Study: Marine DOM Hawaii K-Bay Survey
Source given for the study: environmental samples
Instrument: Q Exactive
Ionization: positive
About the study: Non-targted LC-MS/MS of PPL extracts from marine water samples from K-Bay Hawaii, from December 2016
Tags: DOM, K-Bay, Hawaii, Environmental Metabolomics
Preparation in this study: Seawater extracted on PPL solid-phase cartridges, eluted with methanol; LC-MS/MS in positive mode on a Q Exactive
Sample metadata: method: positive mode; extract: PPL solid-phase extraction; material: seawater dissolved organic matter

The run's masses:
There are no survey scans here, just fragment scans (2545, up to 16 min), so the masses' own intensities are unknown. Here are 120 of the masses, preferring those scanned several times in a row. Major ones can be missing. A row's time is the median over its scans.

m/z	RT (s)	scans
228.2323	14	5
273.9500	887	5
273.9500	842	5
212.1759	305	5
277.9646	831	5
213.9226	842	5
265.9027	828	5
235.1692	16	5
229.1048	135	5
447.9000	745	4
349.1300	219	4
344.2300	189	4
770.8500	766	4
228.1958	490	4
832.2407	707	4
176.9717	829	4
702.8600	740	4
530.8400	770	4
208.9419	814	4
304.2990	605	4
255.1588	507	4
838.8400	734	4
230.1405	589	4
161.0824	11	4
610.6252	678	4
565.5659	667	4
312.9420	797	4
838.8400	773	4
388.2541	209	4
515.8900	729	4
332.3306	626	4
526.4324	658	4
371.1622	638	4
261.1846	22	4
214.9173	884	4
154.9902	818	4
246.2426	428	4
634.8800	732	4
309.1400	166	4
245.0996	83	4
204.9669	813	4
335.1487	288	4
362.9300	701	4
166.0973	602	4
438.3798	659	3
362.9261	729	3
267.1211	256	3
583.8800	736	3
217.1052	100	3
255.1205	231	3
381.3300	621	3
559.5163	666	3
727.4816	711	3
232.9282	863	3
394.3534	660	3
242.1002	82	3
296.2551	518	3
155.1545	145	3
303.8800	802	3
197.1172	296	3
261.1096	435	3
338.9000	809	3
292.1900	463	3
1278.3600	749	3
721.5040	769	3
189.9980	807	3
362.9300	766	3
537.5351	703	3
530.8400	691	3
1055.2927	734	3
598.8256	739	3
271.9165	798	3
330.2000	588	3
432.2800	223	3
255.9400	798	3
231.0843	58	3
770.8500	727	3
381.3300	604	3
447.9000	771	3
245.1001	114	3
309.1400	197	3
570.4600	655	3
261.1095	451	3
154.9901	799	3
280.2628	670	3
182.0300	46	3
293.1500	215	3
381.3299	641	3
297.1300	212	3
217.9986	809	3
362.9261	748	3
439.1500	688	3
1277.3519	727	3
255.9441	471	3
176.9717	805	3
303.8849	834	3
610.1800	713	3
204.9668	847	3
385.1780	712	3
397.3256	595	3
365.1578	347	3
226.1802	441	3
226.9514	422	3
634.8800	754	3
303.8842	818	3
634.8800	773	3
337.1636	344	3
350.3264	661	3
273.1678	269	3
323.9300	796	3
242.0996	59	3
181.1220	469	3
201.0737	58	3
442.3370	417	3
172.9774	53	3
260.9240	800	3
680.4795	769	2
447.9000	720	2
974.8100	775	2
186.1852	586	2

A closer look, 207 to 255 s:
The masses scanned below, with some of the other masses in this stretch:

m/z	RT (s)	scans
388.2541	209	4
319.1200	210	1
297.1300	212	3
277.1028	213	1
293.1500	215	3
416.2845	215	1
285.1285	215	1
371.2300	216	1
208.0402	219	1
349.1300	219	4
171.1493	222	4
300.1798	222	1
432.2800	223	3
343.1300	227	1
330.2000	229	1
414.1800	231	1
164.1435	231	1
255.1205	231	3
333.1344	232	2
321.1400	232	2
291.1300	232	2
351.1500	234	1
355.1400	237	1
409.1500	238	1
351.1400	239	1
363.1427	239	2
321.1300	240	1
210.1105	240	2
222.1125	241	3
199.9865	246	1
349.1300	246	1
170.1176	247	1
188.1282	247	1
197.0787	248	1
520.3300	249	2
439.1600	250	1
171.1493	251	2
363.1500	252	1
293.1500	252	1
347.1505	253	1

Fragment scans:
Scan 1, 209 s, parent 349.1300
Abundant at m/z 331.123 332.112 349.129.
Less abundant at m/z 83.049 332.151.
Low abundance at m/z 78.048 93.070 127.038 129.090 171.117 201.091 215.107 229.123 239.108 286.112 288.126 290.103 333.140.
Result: Ion formula probably C18H21O7+. This scan alone may not settle the call.

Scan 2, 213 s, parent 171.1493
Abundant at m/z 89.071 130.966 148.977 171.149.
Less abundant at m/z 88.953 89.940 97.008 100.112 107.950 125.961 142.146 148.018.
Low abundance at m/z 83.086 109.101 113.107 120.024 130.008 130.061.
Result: C9H19N2O+; most likely C9H18N2O as [M+H]+. No structure assigned. Much of the strong signal is not assigned to this ion.

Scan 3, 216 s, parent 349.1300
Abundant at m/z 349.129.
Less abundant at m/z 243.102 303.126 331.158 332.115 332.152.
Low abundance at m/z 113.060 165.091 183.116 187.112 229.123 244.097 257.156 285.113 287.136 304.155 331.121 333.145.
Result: Ion formula probably C18H21O7+. This scan alone may not settle the call.

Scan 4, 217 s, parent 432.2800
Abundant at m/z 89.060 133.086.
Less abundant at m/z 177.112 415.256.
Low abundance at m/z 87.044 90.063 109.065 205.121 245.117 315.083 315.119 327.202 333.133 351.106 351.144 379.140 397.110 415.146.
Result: [M+NH4]+ of C18H38O10, probably Nonaethylene glycol, OCCOCCOCCOCCOCCOCCOCCOCCOCCO. Likely class: Organooxygen compounds.
Candidates for C18H38O10 [M+NH4]+, with the chance of each:
  Nonaethylene glycol, OCCOCCOCCOCCOCCOCCOCCOCCOCCO: 84%
  something else: 16%
Peaks:
  415.256 C18H39O10+ loss of NH3
  327.202 C14H31O8+ from *OCCOCCOCCOCCOCCOCCOCCO
  205.121 C13H17O2+
  177.112 C8H17O4+ from *CCOCCOCCOCCO
  133.086 C6H13O3+ from *CCOCCOCCO
  109.065 C7H9O+
  89.060 C4H9O2+ from *CCOCCO
  87.044 C4H7O2+

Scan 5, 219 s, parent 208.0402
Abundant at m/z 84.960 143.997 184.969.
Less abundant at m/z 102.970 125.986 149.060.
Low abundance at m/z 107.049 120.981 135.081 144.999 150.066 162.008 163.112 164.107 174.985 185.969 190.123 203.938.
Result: Probably not a sample metabolite as such: calcium adduct ion, CaC7H10N3O2+.

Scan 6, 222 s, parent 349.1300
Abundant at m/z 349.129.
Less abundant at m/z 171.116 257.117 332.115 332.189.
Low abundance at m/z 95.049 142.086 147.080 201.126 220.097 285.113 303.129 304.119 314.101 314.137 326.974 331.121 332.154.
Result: Ion formula probably C18H21O7+. This scan alone may not settle the call.

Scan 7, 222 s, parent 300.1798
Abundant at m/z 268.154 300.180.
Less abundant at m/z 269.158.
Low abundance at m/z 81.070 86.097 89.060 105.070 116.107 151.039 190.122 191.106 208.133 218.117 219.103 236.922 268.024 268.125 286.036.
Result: Ion formula C15H26NO5+; adduct and structure open. This scan alone may not settle the call.
Peaks:
  300.180 precursor
  268.154 C14H22NO4+ loss of CH4O
  219.103 C13H15O3+
  208.133 C12H18NO2+ loss of C3H8O3

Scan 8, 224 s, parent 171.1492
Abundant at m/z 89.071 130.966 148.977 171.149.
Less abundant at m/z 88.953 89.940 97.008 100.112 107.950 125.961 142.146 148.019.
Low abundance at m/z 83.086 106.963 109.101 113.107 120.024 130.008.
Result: C9H19N2O+; most likely C9H18N2O as [M+H]+. No structure assigned. Much of the strong signal is not assigned to this ion.

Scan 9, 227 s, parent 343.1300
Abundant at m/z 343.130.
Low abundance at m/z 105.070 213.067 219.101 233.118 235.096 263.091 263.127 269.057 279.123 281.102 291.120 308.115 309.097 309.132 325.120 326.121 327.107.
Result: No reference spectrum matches. No formula scored well. Losses from the precursor: H2O to 325.120.

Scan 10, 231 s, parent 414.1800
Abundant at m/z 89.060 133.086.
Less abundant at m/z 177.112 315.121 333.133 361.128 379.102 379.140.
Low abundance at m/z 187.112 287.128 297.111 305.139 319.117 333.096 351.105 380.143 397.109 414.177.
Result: Reads as metal adduct ion. This scan alone may not settle the call.

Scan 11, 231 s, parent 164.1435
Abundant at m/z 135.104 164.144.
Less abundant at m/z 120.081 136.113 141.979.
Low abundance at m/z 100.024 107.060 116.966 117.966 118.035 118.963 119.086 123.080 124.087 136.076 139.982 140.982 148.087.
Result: Ion formula probably C11H18N+. This spectrum alone may not be enough to confirm it.
Candidates for C11H17N [M+H]+, with the chance of each:
  N,N-diethyl-3-methylaniline, CCN(CC)c1cccc(C)c1: 35%
  N,N-diethyl-4-methylaniline, CCN(CC)c1ccc(C)cc1: 3%
  something else: 62%
Peaks:
  164.144 precursor
  136.113 C9H14N+ loss of C2H4
  120.081 C8H10N+ loss of C3H8
  119.086 C9H11+ loss of C2H7N

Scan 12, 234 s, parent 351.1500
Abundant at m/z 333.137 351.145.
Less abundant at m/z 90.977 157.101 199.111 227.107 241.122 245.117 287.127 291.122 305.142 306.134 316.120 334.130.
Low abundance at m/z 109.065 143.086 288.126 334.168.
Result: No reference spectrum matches. No formula scored well.

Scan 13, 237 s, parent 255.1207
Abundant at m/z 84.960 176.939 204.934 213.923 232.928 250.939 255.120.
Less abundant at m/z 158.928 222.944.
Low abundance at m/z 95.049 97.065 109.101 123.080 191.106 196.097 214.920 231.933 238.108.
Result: Ion formula probably C11H20NaO5+. This scan alone may not settle the call. Much of the strong signal is not assigned to this ion.

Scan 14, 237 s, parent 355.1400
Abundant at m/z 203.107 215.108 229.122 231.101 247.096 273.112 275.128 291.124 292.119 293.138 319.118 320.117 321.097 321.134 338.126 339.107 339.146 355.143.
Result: Reads as metal adduct ion.

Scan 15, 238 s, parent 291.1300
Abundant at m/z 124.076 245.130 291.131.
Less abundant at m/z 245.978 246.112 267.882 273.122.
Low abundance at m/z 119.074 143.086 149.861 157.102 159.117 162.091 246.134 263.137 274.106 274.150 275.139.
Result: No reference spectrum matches. No formula scored well. Losses from the precursor: CO to 263.137.

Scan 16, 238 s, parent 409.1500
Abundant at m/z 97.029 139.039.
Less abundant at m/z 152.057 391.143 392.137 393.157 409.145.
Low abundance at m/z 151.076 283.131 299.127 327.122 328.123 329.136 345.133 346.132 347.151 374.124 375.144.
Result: Ion formula probably C20H25O9+.
Candidates for C20H24O9 [M+H]+, with the chance of each:
  Eurycomanone, C=C1C(O)C2(O)OCC34C(CC5C(C)=CC(=O)C(O)C5(C)C23)OC(=O)C(O)C14O: 13%
  something else: 87%
Peaks:
  409.145 precursor
  347.151 C19H23O6+ loss of CH2O3
  345.133 C19H21O6+ loss of CH2O2 + H2O
  329.136 C19H21O5+ loss of CH4O4
  327.122 C19H19O5+
  299.127 C18H19O4+
  151.076 C9H11O2+
  139.039 C7H7O3+
  97.029 C5H5O2+

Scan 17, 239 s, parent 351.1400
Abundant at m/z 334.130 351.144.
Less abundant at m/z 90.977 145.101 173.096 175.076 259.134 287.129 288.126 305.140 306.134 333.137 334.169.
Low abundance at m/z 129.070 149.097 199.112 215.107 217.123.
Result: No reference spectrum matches. No formula scored well.

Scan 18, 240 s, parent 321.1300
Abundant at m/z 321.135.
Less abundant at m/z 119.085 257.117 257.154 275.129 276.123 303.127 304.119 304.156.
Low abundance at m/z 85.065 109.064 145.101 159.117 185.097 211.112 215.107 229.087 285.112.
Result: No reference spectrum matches. No formula scored well.

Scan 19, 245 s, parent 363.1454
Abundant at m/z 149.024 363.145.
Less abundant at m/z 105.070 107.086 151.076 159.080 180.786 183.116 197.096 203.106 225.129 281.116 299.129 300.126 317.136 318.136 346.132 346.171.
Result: Ion formula probably C19H23O7+. This scan alone may not settle the call.
Candidates for C19H22O7 [M+H]+, with the chance of each:
  Nagilactone C, CC(C)c1oc(=O)cc2c1C(O)C1OC(=O)C3(C)C(O)C4OC4C2(C)C13: 11%
  Diosbulbin C, CC12CC(c3ccoc3)OC13CC(OC3=O)C1C(C(=O)O)CC(O)CC12: 5%
  CC(C)c1oc(=O)cc2c1C(O)C1OC(=O)C3(C)CC(=O)C(O)C2(C)C13: 4%
  CC(CO)C1OC(=O)C=C2C3(C)CC4OC4C4(C)C(=O)OC(C34)C3OC213: 3%
  something else: 77%
Peaks:
  363.145 precursor
  317.136 C18H21O5+ loss of CH2O2
  299.129 C18H19O4+ loss of CH2O2 + H2O
  281.116 C18H17O3+
  225.129 C16H17O+
  203.106 C13H15O2+
  197.096 C14H13O+
  183.116 C14H15+
  159.080 C11H11O+
  151.076 C9H11O2+
  149.024 C8H5O3+
  107.086 C8H11+
  105.070 C8H9+

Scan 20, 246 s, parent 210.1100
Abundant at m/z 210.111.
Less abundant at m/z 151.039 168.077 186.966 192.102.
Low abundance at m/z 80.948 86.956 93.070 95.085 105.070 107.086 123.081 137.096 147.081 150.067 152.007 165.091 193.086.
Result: Ion formula C9H17NNaO3+; adduct and structure open. This ion alone may not settle the call.

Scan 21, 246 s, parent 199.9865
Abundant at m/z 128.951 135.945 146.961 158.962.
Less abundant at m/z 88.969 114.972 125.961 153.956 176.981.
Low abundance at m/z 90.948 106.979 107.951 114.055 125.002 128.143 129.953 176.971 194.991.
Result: Reads as inorganic or metal-containing ion.

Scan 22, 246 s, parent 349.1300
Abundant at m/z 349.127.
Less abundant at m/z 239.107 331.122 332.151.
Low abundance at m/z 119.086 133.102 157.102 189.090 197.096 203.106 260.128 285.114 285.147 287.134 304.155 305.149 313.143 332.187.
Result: Ion formula probably C18H21O7+. This scan alone may not settle the call.

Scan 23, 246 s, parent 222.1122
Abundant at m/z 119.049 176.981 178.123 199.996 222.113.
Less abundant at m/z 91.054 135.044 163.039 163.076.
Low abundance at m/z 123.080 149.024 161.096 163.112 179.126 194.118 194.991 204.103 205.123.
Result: Ion formula probably C12H16NO3+.
Peaks:
  222.113 precursor
  204.103 C12H14NO2+ loss of H2O
  194.118 C11H16NO2+ loss of CO
  178.123 C11H16NO+ loss of CO2
  163.112 C11H15O+ loss of CHNO2
  163.076 C10H11O2+ loss of C2H5NO
  163.039 C9H7O3+ loss of C3H9N
  161.096 C11H13O+ loss of CH3NO2
  149.024 C8H5O3+ loss of C4H11N
  135.044 C8H7O2+ loss of C4H9NO
  123.080 C8H11O+ loss of C4H5NO2
  119.049 C8H7O+
  91.054 C7H7+

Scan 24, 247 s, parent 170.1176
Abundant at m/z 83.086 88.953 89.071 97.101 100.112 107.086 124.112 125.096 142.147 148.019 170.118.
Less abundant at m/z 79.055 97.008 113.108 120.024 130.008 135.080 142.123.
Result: Ion formula C9H16NO2+; adduct and structure open.
Peaks:
  170.118 precursor
  142.123 C8H16NO+ loss of CO
  135.080 C9H11O+ loss of H2O + NH3
  125.096 C8H13O+ loss of CH3NO
  124.112 C8H14N+ loss of CH2O2
  107.086 C8H11+ loss of CH5NO2
  100.112 C6H14N+ loss of C3H2O2
  97.101 C7H13+ loss of C2H3NO2
  83.086 C6H11+ loss of C3H5NO2
  79.055 C6H7+ loss of C3H9NO2

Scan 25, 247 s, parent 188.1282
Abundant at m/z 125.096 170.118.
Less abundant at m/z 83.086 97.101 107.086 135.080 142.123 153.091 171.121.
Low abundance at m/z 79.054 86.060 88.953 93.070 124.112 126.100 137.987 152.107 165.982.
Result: Tentatively 9-amino-9-oxononanoic acid, NC(=O)CCCCCCCC(=O)O (C9H17NO3, [M+H]+). Likely class: Fatty Acyls.
Candidates for C9H17NO3 [M+H]+, with the chance of each:
  9-amino-9-oxononanoic acid, NC(=O)CCCCCCCC(=O)O: 51%
  8-amino-7-oxononanoic acid, CC(N)C(=O)CCCCCC(=O)O: 7%
  8-amino-2-methyl-8-oxooctanoic acid, CC(CCCCCC(N)=O)C(=O)O: 5%
  something else: 37%
Peaks:
  170.118 C9H16NO2+ loss of H2O
  153.091 C9H13O2+ loss of H2O + NH3
  152.107 C9H14NO+ loss of 2 H2O
  142.123 C8H16NO+ loss of CH2O2
  135.080 C9H11O+ loss of 2 H2O + NH3
  125.096 C8H13O+ loss of CH5NO2
  124.112 C8H14N+ loss of CH2O2 + H2O
  107.086 C8H11+
  97.101 C7H13+ loss of C2H5NO3
  83.086 C6H11+
  79.054 C6H7+

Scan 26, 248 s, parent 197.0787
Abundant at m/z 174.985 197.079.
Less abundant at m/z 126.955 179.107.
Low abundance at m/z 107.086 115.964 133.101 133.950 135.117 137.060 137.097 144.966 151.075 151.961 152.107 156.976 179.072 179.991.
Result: Ion formula probably C8H14NaO4+. This spectrum alone may not be enough to confirm it. Much of the strong signal is not assigned to this ion.

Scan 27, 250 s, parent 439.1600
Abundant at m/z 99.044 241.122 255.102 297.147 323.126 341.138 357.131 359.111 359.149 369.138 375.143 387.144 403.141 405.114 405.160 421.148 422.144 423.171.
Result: Ion formula probably C21H27O10+.
Peaks:
  421.148 C21H25O9+ loss of H2O
  403.141 C21H23O8+ loss of 2 H2O
  375.143 C20H23O7+ loss of CH2O2 + H2O
  359.149 C20H23O6+ loss of CH4O4
  359.111 C19H19O7+
  357.131 C20H21O6+
  341.138 C20H21O5+
  323.126 C20H19O4+
  297.147 C19H21O3+
  255.102 C16H15O3+
  241.122 C16H17O2+
  99.044 C5H7O2+

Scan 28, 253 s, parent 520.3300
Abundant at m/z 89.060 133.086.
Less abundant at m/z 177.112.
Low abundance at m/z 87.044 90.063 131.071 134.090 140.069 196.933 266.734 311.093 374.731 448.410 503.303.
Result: [M+NH4]+, C22H46O12, OCCOCCOCCOCCOCCOCCOCCOCCOCCOCCOCCO, undecaethylene glycol [level 2]. Compound class: Organic oxygen compounds / Organooxygen compounds.
Peaks:
  503.303 C22H47O12+ loss of NH3
  177.112 C8H17O4+ from *CCOCCOCCOCCO
  133.086 C6H13O3+ from *CCOCCOCCO
  131.071 C6H11O3+
  89.060 C4H9O2+ from *CCOCCO
  87.044 C4H7O2+

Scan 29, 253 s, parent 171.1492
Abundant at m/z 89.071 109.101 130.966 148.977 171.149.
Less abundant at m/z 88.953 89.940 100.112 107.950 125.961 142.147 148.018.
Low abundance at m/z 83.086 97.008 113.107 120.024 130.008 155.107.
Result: Ion formula C9H19N2O+; adduct and structure open. This scan alone may not settle the call. Much of the strong signal is not assigned to this ion.

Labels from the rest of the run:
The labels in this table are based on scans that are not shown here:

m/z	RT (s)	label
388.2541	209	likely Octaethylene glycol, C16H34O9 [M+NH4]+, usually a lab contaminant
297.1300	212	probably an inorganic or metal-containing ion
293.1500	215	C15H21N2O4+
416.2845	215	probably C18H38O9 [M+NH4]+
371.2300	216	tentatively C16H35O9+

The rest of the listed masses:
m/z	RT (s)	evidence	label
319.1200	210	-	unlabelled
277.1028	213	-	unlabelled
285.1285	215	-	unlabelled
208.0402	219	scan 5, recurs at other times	probably a calcium adduct ion (perhaps background, or a peak's tail)
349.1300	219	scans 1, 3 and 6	tentatively C18H21O7+
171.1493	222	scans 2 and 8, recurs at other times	probably C9H18N2O [M+H]+ (the spectrum may be mixed) (perhaps background, or a peak's tail)
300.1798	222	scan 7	probably C15H26NO5+
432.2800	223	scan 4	likely Nonaethylene glycol, C18H38O10 [M+NH4]+, usually a lab contaminant
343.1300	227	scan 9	unlabelled
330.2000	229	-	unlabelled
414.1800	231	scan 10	probably a metal adduct ion
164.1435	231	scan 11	tentatively C11H18N+
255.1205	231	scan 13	tentatively C11H20NaO5+ (the spectrum may be mixed)
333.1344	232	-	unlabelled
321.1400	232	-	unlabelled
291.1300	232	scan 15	unlabelled
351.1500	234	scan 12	unlabelled
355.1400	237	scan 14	probably a metal adduct ion
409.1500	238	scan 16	tentatively C20H25O9+
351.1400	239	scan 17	unlabelled
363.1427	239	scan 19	tentatively C19H23O7+
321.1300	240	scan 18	unlabelled
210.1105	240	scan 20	probably C9H17NNaO3+
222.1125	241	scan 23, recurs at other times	tentatively C12H16NO3+ (perhaps background, or a peak's tail)
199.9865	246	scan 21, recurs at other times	probably an inorganic or metal-containing ion (perhaps background, or a peak's tail)
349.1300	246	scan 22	tentatively C18H21O7+
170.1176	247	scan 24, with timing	probably [M+H-H2O]+ of the molecule that gives 188.1282 (tentatively 9-amino-9-oxononanoic acid)
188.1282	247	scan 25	tentatively 9-amino-9-oxononanoic acid, C9H17NO3 [M+H]+
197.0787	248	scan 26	tentatively C8H14NaO4+ (the spectrum may be mixed)
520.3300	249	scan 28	putatively undecaethylene glycol, C22H46O12 [M+NH4]+, usually a lab contaminant
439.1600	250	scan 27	tentatively C21H27O10+
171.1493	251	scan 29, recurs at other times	probably C9H19N2O+ (the spectrum may be mixed) (perhaps background, or a peak's tail)
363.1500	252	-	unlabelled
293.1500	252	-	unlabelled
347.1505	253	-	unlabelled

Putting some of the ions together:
- At 247 s, 2 masses probably come from one molecule, tentatively 9-amino-9-oxononanoic acid (C9H17NO3): 188.1282 [M+H]+ and 170.1176 [M+H-H2O]+.